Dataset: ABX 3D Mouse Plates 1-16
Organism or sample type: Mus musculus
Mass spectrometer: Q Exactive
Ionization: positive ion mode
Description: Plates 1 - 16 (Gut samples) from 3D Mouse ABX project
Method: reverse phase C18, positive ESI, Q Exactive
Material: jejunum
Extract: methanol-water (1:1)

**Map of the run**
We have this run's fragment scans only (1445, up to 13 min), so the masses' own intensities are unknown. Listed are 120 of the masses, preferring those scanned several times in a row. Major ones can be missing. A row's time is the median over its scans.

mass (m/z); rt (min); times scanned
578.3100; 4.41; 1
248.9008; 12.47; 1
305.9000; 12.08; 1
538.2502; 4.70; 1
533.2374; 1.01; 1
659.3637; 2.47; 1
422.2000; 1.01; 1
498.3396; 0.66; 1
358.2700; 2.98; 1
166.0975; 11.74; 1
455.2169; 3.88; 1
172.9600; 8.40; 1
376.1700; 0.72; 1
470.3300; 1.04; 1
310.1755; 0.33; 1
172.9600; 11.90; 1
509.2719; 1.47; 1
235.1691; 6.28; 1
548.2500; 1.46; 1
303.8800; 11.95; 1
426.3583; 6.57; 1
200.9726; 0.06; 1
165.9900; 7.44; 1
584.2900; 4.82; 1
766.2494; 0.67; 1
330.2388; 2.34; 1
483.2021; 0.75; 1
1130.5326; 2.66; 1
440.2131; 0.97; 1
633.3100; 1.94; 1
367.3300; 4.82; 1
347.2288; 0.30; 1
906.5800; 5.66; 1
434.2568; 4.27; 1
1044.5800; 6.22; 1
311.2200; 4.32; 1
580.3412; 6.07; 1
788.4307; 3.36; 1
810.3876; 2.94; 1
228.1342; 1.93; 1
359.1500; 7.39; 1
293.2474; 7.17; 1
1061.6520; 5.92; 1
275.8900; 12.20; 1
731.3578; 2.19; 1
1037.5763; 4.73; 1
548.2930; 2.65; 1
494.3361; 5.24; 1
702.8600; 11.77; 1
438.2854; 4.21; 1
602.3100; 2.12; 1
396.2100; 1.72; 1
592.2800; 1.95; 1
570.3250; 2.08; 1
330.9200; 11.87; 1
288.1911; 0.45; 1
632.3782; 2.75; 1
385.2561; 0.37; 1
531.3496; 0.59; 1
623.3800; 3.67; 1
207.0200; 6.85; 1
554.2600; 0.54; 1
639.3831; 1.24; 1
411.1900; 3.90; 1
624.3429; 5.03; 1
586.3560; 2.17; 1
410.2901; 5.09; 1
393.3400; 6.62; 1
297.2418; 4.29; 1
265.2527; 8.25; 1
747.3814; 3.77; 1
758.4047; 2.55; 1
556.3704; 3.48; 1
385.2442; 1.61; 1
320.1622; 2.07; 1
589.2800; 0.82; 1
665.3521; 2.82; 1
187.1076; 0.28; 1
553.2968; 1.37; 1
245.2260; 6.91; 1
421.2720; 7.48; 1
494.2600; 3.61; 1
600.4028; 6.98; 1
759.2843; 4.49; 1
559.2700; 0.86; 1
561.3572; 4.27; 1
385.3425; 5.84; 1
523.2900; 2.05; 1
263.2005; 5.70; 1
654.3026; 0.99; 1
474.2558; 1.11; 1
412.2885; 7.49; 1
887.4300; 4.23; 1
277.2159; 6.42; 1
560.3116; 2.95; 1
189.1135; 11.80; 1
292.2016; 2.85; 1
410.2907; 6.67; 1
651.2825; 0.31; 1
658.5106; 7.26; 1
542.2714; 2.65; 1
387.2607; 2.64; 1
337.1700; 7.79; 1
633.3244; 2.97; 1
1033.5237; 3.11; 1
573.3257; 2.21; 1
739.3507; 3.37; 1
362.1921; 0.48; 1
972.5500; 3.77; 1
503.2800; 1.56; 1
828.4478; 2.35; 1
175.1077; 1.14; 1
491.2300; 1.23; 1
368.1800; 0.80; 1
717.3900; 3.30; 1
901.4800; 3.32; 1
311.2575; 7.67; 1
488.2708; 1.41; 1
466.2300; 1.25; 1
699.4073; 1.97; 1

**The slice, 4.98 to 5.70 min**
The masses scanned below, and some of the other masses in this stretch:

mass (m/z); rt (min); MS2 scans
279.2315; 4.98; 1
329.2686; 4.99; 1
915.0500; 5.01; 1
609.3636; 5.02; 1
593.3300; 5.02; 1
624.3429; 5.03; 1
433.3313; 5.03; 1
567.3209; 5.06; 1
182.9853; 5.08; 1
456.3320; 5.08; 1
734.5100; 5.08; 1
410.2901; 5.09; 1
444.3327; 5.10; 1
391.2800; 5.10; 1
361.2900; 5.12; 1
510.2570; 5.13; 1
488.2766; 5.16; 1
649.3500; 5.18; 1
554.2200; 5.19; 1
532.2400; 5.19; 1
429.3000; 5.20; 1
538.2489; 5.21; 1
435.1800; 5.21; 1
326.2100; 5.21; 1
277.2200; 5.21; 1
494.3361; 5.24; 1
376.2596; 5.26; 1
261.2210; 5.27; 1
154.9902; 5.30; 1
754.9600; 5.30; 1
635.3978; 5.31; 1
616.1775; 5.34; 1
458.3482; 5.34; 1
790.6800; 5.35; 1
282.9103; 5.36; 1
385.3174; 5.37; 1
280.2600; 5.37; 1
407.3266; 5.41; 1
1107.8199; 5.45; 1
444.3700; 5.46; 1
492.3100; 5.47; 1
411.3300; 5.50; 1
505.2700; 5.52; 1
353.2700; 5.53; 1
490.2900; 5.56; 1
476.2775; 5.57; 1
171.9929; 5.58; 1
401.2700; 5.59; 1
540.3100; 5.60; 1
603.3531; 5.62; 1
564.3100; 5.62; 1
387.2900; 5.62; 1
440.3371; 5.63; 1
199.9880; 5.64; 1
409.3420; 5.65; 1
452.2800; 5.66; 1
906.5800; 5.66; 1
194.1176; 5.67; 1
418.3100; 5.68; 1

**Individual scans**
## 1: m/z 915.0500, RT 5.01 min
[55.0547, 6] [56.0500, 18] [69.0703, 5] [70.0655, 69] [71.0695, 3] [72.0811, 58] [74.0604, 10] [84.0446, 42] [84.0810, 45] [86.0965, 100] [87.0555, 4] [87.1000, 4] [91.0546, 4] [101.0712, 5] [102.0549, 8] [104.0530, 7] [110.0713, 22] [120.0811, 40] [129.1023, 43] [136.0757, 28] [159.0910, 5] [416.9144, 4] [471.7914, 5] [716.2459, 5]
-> By mass alone: 136.0757 C8H10NO+, 120.0811 C8H10N+, 110.0713 C5H8N3+, 102.0549 C4H8NO2+, 86.0965 C5H12N+, 84.0810 C5H10N+, 84.0446 C4H6NO+, 74.0604 C3H8NO+, 72.0811 C4H10N+, 70.0655 C4H8N+, 56.0500 C3H6N+, 55.0547 C4H7+.

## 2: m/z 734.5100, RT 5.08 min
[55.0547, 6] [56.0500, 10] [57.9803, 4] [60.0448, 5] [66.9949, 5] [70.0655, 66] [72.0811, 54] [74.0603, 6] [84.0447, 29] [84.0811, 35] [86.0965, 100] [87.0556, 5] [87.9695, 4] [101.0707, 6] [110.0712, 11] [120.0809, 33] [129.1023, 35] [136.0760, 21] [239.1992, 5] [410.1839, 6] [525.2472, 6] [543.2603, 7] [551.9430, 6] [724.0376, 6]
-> By mass alone: 136.0760 C8H10NO+, 120.0809 C8H10N+, 110.0712 C5H8N3+, 101.0707 C4H9N2O+, 86.0965 C5H12N+, 84.0811 C5H10N+, 84.0447 C4H6NO+, 74.0603 C3H8NO+, 72.0811 C4H10N+, 70.0655 C4H8N+, 56.0500 C3H6N+, 55.0547 C4H7+.

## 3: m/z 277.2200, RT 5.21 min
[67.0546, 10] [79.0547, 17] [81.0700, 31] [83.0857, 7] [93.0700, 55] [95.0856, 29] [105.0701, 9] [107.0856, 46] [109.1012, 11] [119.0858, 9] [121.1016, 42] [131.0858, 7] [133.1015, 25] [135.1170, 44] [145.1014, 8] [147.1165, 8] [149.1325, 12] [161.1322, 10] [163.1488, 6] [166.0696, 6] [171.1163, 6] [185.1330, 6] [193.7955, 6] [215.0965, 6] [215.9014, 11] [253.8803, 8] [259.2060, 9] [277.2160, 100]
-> By mass alone: 67.0546 C5H7+. Ranked ion formulas (unconfirmed): C15H33O2S+, score 0.15.

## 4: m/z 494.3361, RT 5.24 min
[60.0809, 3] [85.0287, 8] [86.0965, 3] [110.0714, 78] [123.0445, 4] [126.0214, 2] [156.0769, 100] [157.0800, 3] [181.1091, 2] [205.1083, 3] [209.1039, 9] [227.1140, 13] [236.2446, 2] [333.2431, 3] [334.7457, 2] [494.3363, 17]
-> Tentatively CCCCCCCCCCCCCC(=O)NCC(=O)NC(C)C(=O)NC(Cc1cnc[nH]1)C(=O)O or a related isomer (C25H43N5O5, [M+H]+). Likely class: Polypeptides.
Annotated peaks:
  85.0287 = C4H5O2+
  110.0714 = C5H8N3+
  156.0769 = C6H10N3O2+
  209.1039 = C9H13N4O2+
  227.1140 = C9H15N4O3+
  494.3363 = C25H44N5O5+ (precursor)

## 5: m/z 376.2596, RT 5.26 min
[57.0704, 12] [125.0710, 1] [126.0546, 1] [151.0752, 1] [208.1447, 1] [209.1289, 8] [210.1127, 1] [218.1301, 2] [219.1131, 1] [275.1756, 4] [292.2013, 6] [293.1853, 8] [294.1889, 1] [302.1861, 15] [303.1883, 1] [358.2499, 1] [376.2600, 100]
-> Likely CC(C)(C)C(=O)Nc1cc(NC(=O)C(C)(C)C)cc(NC(=O)C(C)(C)C)c1 (C21H33N3O3, [M+H]+). Likely class: Benzene and substituted derivatives.
Candidates for C21H33N3O3 [M+H]+, with the chance of each:
  CC(C)(C)C(=O)Nc1cc(NC(=O)C(C)(C)C)cc(NC(=O)C(C)(C)C)c1: 75%
  none of these: 25%
Annotated peaks:
  57.0704 = C4H9+ from *C(C)(C)C
  125.0710 = C6H9N2O+
  126.0546 = C6H8NO2+
  151.0752 = C9H11O2+
  209.1289 = C11H17N2O2+ loss of C10H17NO
  210.1127 = C11H16NO3+ loss of C10H18N2
  218.1301 = C14H18O2+•
  219.1131 = C12H15N2O2+ loss of C9H19NO
  275.1756 = C16H23N2O2+ from *c1cc(NC(=O)C(C)(C)C)cc(NC(=O)C(C)(C)C)c1
  292.2013 = C16H26N3O2+ from *Nc1cc(NC(=O)C(C)(C)C)cc(NC(=O)C(C)(C)C)c1
  293.1853 = C16H25N2O3+ loss of C5H9N
  302.1861 = C17H24N3O2+ loss of C4H10O
  358.2499 = C21H32N3O2+ loss of H2O
  376.2600 = C21H34N3O3+ (precursor)

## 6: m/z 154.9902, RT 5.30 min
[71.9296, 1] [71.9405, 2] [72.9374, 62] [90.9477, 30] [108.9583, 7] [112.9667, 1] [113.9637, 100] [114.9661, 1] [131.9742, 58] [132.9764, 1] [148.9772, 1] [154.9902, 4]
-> Likely inorganic or metal-containing ion.

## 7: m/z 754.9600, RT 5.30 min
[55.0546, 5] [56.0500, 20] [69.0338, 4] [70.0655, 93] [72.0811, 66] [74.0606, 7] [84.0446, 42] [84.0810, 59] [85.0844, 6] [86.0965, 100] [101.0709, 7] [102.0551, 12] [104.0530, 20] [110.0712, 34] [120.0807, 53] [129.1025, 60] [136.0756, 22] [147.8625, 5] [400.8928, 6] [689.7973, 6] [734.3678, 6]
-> By mass alone: 120.0807 C8H10N+, 110.0712 C5H8N3+, 102.0551 C4H8NO2+, 101.0709 C4H9N2O+, 86.0965 C5H12N+, 84.0810 C5H10N+, 84.0446 C4H6NO+, 74.0606 C3H8NO+, 72.0811 C4H10N+, 70.0655 C4H8N+, 56.0500 C3H6N+.

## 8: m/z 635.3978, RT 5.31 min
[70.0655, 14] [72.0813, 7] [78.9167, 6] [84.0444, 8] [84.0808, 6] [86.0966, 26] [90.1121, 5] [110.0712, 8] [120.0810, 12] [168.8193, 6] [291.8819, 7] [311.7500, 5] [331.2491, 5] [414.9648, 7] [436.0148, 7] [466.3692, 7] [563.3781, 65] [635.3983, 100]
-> By mass alone: 120.0810 C8H10N+, 110.0712 C5H8N3+, 86.0966 C5H12N+, 84.0808 C5H10N+, 84.0444 C4H6NO+, 72.0813 C4H10N+, 70.0655 C4H8N+.

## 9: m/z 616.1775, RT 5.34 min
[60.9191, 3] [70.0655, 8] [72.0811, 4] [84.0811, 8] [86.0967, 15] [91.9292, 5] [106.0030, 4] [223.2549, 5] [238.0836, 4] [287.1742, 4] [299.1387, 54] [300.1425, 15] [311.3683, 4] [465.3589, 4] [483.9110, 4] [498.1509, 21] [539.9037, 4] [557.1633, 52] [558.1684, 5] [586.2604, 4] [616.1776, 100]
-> By mass alone: 86.0967 C5H12N+, 84.0811 C5H10N+, 72.0811 C4H10N+, 70.0655 C4H8N+. Ranked ion formulas (unconfirmed): C28H30N3O13+, score 0.21.

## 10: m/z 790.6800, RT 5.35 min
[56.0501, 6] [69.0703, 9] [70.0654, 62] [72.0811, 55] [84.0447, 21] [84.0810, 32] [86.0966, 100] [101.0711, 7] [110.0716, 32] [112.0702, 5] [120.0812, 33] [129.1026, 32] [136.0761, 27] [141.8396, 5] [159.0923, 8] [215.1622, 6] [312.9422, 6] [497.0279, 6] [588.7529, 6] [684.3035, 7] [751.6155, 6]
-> By mass alone: 159.0923 C10H11N2+, 136.0761 C8H10NO+, 120.0812 C8H10N+, 101.0711 C4H9N2O+, 86.0966 C5H12N+, 84.0810 C5H10N+, 84.0447 C4H6NO+, 72.0811 C4H10N+, 70.0654 C4H8N+, 69.0703 C5H9+, 56.0501 C3H6N+.

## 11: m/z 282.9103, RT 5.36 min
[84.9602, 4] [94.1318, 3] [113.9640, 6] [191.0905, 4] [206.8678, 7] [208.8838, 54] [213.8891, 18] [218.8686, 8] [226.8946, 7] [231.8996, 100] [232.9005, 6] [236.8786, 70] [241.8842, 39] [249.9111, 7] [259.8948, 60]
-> Likely inorganic or metal-containing ion.

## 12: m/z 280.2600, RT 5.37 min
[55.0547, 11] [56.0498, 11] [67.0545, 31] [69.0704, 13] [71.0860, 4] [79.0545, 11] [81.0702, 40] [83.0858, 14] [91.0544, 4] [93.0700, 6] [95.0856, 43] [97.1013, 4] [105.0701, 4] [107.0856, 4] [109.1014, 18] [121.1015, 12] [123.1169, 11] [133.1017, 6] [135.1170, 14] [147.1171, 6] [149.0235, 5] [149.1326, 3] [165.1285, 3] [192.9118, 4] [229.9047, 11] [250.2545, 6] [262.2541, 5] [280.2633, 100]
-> By mass alone: 79.0545 C6H7+, 71.0860 C5H11+, 69.0704 C5H9+, 67.0545 C5H7+, 56.0498 C3H6N+, 55.0547 C4H7+.

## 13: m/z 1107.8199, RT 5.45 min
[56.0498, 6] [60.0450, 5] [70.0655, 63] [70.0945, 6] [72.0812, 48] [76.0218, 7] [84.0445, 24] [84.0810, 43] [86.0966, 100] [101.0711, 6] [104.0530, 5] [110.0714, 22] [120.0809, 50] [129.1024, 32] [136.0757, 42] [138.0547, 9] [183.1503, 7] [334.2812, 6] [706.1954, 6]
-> By mass alone: 136.0757 C8H10NO+, 120.0809 C8H10N+, 110.0714 C5H8N3+, 101.0711 C4H9N2O+, 86.0966 C5H12N+, 84.0810 C5H10N+, 84.0445 C4H6NO+, 72.0812 C4H10N+, 70.0655 C4H8N+, 60.0450 C2H6NO+, 56.0498 C3H6N+.

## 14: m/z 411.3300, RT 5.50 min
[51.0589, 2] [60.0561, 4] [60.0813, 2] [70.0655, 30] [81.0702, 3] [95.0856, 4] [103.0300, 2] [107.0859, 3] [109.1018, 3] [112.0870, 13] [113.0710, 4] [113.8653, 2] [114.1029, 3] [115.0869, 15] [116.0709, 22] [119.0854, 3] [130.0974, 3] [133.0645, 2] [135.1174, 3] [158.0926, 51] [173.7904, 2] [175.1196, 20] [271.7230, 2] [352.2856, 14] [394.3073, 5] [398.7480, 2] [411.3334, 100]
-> By mass alone: 158.0926 C6H12N3O2+, 135.1174 C10H15+, 119.0854 C9H11+, 116.0709 C5H10NO2+, 115.0869 C5H11N2O+, 113.0710 C5H9N2O+, 112.0870 C5H10N3+, 109.1018 C8H13+, 107.0859 C8H11+, 95.0856 C7H11+, 81.0702 C6H9+, 70.0655 C4H8N+.

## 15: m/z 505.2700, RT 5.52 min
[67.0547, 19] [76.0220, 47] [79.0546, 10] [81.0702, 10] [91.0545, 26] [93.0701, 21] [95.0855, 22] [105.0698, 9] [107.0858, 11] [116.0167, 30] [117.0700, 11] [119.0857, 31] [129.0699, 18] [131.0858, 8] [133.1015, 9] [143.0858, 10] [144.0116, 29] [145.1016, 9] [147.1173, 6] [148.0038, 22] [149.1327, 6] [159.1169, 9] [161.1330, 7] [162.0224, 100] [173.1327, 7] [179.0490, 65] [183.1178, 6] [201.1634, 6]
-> Ion formula probably C27H41N2O5S+.
Annotated peaks:
  67.0547 = C5H7+
  76.0220 = C2H6NS+
  79.0546 = C6H7+
  81.0702 = C6H9+
  91.0545 = C7H7+
  93.0701 = C7H9+
  95.0855 = C7H11+
  105.0698 = C8H9+
  107.0858 = C8H11+
  116.0167 = C4H6NOS+
  117.0700 = C9H9+
  119.0857 = C9H11+
  129.0699 = C10H9+
  131.0858 = C10H11+
  133.1015 = C10H13+
  143.0858 = C11H11+
  144.0116 = C5H6NO2S+
  145.1016 = C11H13+
  147.1173 = C11H15+
  149.1327 = C11H17+
  159.1169 = C12H15+
  161.1330 = C12H17+
  162.0224 = C5H8NO3S+
  173.1327 = C13H17+
  183.1178 = C14H15+
  201.1634 = C15H21+

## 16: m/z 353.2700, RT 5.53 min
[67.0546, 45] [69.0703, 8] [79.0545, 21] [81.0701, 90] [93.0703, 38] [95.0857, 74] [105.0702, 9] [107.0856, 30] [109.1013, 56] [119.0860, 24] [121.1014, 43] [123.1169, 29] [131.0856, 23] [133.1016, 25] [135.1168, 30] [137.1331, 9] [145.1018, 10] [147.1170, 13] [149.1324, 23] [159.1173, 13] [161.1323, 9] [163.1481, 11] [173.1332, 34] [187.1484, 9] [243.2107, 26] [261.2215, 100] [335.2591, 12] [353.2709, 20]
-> Tentatively the lipid MG 18:3 (C21H36O4, [M+H]+).
Annotated peaks:
  67.0546 = C5H7+
  69.0703 = C5H9+
  79.0545 = C6H7+
  81.0701 = C6H9+
  93.0703 = C7H9+
  95.0857 = C7H11+
  105.0702 = C8H9+
  107.0856 = C8H11+
  109.1013 = C8H13+
  119.0860 = C9H11+
  121.1014 = C9H13+
  123.1169 = C9H15+
  131.0856 = C10H11+
  133.1016 = C10H13+
  135.1168 = C10H15+
  137.1331 = C10H17+
  145.1018 = C11H13+
  147.1170 = C11H15+
  149.1324 = C11H17+
  159.1173 = C12H15+
  161.1323 = C12H17+ loss of C9H20O4
  163.1481 = C12H19+ loss of C9H18O4
  173.1332 = C13H17+
  187.1484 = C14H19+
  243.2107 = C18H27+
  261.2215 = C18H29O+ loss of C3H8O3
  335.2591 = C21H35O3+ loss of H2O
  353.2709 = C21H37O4+ (precursor)

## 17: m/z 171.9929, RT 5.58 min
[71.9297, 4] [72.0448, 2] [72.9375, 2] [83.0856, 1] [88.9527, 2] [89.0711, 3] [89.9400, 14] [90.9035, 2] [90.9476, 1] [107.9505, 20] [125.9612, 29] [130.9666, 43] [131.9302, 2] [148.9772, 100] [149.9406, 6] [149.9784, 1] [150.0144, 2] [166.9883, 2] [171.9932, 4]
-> Likely inorganic or metal-containing ion.

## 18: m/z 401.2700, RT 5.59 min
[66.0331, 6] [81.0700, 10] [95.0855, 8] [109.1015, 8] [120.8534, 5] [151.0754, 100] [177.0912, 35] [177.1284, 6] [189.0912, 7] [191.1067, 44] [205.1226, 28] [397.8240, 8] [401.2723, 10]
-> Tentatively 11'-carboxy-gamma-tocotrienol, CC(=CCCC1(C)CCc2cc(O)c(C)c(C)c2O1)CCC=C(C)CCC(=O)O or a related isomer (C25H36O4, [M+H]+). Likely class: Prenol lipids.
Candidates for C25H36O4 [M+H]+, with the chance of each:
  11'-carboxy-gamma-tocotrienol, CC(=CCCC1(C)CCc2cc(O)c(C)c(C)c2O1)CCC=C(C)CCC(=O)O: 34%
  none of these: 66%
Annotated peaks:
  81.0700 = C6H9+
  95.0855 = C7H11+
  109.1015 = C8H13+
  151.0754 = C9H11O2+
  177.0912 = C11H13O2+
  177.1284 = C12H17O+
  189.0912 = C12H13O2+
  191.1067 = C12H15O2+
  205.1226 = C13H17O2+ loss of C12H20O2
  401.2723 = C25H37O4+ (precursor)

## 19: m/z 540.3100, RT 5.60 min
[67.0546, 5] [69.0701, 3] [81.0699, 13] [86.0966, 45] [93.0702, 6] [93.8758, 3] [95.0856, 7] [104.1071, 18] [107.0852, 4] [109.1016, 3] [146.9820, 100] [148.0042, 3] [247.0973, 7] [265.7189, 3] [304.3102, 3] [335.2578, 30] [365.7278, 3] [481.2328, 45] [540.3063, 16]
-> By mass alone: 104.1071 C5H14NO+, 95.0856 C7H11+, 93.0702 C7H9+, 86.0966 C5H12N+, 81.0699 C6H9+, 67.0546 C5H7+.

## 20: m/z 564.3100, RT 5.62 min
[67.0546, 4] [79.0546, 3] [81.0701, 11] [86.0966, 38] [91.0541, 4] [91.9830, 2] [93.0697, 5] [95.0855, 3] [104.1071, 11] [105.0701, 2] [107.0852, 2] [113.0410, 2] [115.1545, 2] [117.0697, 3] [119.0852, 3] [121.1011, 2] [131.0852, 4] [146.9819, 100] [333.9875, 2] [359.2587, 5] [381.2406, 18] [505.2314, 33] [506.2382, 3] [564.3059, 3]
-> By mass alone: 104.1071 C5H14NO+, 93.0697 C7H9+, 86.0966 C5H12N+, 81.0701 C6H9+.

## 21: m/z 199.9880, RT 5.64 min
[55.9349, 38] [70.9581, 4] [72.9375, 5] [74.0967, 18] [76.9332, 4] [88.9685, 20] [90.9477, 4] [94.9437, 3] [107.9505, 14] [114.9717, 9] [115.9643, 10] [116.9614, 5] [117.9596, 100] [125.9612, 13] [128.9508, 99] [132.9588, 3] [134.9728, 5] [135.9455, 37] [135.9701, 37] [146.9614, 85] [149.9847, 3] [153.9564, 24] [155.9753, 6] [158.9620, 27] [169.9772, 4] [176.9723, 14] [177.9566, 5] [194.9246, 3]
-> Likely inorganic or metal-containing ion.

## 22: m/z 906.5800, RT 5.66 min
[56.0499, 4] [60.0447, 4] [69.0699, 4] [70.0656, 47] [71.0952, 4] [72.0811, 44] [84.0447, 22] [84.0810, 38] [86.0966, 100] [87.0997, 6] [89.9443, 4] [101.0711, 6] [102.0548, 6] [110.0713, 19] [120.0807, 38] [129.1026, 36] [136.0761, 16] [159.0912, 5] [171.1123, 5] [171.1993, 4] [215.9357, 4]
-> By mass alone: 136.0761 C8H10NO+, 120.0807 C8H10N+, 110.0713 C5H8N3+, 102.0548 C4H8NO2+, 101.0711 C4H9N2O+, 86.0966 C5H12N+, 84.0810 C5H10N+, 84.0447 C4H6NO+, 72.0811 C4H10N+, 70.0656 C4H8N+.

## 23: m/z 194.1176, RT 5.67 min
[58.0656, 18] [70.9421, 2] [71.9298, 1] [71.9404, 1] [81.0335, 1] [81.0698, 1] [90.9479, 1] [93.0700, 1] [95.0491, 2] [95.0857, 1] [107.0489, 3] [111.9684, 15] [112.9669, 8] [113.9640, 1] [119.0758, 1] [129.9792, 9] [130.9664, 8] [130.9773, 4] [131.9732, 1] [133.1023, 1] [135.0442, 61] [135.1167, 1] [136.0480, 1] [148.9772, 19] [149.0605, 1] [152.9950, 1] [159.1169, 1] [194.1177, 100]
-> C11H16NO2+; most likely C11H16NO2 as [M]+. No structure assigned.
Candidates for C11H16NO2 [M]+, with the chance of each:
  (4-carboxyphenyl)methyl-trimethylazanium, C[N+](C)(C)Cc1ccc(C(=O)O)cc1: 51%
  none of these: 49%
Annotated peaks:
  58.0656 = C3H8N+ loss of C8H8O2
  107.0489 = C7H7O+ loss of C4H9NO
  135.0442 = C8H7O2+ loss of C3H9N
  194.1177 = C11H16NO2+ (precursor)

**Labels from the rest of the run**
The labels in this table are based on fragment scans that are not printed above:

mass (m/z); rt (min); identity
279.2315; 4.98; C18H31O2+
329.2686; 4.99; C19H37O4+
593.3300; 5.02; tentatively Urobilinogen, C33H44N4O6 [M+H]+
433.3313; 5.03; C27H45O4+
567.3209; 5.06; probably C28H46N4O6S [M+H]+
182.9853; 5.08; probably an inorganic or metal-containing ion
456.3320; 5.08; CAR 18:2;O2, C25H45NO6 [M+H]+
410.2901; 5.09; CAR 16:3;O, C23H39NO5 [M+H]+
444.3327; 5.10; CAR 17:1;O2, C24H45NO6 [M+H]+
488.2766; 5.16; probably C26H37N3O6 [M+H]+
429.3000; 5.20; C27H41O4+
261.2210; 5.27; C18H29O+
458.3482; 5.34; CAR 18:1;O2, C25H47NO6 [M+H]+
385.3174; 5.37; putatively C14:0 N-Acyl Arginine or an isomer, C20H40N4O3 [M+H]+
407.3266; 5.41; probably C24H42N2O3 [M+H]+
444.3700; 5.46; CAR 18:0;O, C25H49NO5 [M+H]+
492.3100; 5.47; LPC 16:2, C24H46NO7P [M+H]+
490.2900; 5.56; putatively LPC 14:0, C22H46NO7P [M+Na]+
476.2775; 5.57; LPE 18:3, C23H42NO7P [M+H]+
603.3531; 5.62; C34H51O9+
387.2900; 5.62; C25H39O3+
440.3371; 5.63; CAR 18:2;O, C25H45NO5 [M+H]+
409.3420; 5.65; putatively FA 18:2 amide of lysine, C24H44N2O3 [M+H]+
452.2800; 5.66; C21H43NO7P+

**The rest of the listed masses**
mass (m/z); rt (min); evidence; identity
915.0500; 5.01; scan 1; unknown
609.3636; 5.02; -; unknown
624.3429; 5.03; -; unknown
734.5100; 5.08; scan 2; unknown
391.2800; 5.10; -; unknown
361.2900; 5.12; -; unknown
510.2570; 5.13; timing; probably [M+Na]+ of the molecule that gives 488.2766 (C26H37N3O6)
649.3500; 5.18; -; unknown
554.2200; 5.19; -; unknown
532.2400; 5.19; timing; probably [M+2Na-H]+ of the molecule that gives 488.2766 (C26H37N3O6)
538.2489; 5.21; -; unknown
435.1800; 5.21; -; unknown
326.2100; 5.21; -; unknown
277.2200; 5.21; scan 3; unknown
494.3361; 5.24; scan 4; tentatively CCCCCCCCCCCCCC(=O)NCC(=O)NC(C)C(=O)NC(Cc1cnc[nH]1)C(=O)O or an isomer, C25H43N5O5 [M+H]+
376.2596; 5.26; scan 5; likely CC(C)(C)C(=O)Nc1cc(NC(=O)C(C)(C)C)cc(NC(=O)C(C)(C)C)c1, C21H33N3O3 [M+H]+, usually a lab contaminant
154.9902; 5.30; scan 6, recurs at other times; probably an inorganic or metal-containing ion (perhaps background, or a peak's tail)
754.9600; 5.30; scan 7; unknown
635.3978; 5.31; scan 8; unknown
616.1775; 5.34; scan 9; unknown
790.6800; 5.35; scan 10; unknown
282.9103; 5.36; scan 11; probably an inorganic or metal-containing ion
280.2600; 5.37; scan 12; unknown
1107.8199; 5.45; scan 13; unknown
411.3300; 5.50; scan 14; unknown
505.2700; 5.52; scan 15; tentatively C27H41N2O5S+
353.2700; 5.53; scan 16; tentatively MG 18:3, C21H36O4 [M+H]+
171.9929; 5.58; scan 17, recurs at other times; probably an inorganic or metal-containing ion (perhaps background, or a peak's tail)
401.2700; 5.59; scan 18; tentatively 11'-carboxy-gamma-tocotrienol or an isomer, C25H36O4 [M+H]+
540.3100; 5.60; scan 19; unknown
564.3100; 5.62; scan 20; unknown
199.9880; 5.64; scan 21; probably an inorganic or metal-containing ion
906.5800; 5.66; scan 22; unknown
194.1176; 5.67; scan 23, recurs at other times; probably C11H16NO2 [M]+ (perhaps background, or a peak's tail)
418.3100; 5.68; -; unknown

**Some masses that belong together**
- At 5.16 min, 3 masses probably come from one molecule, C26H37N3O6: 488.2766 [M+H]+, 510.2570 [M+Na]+ and 532.2400 [M+2Na-H]+.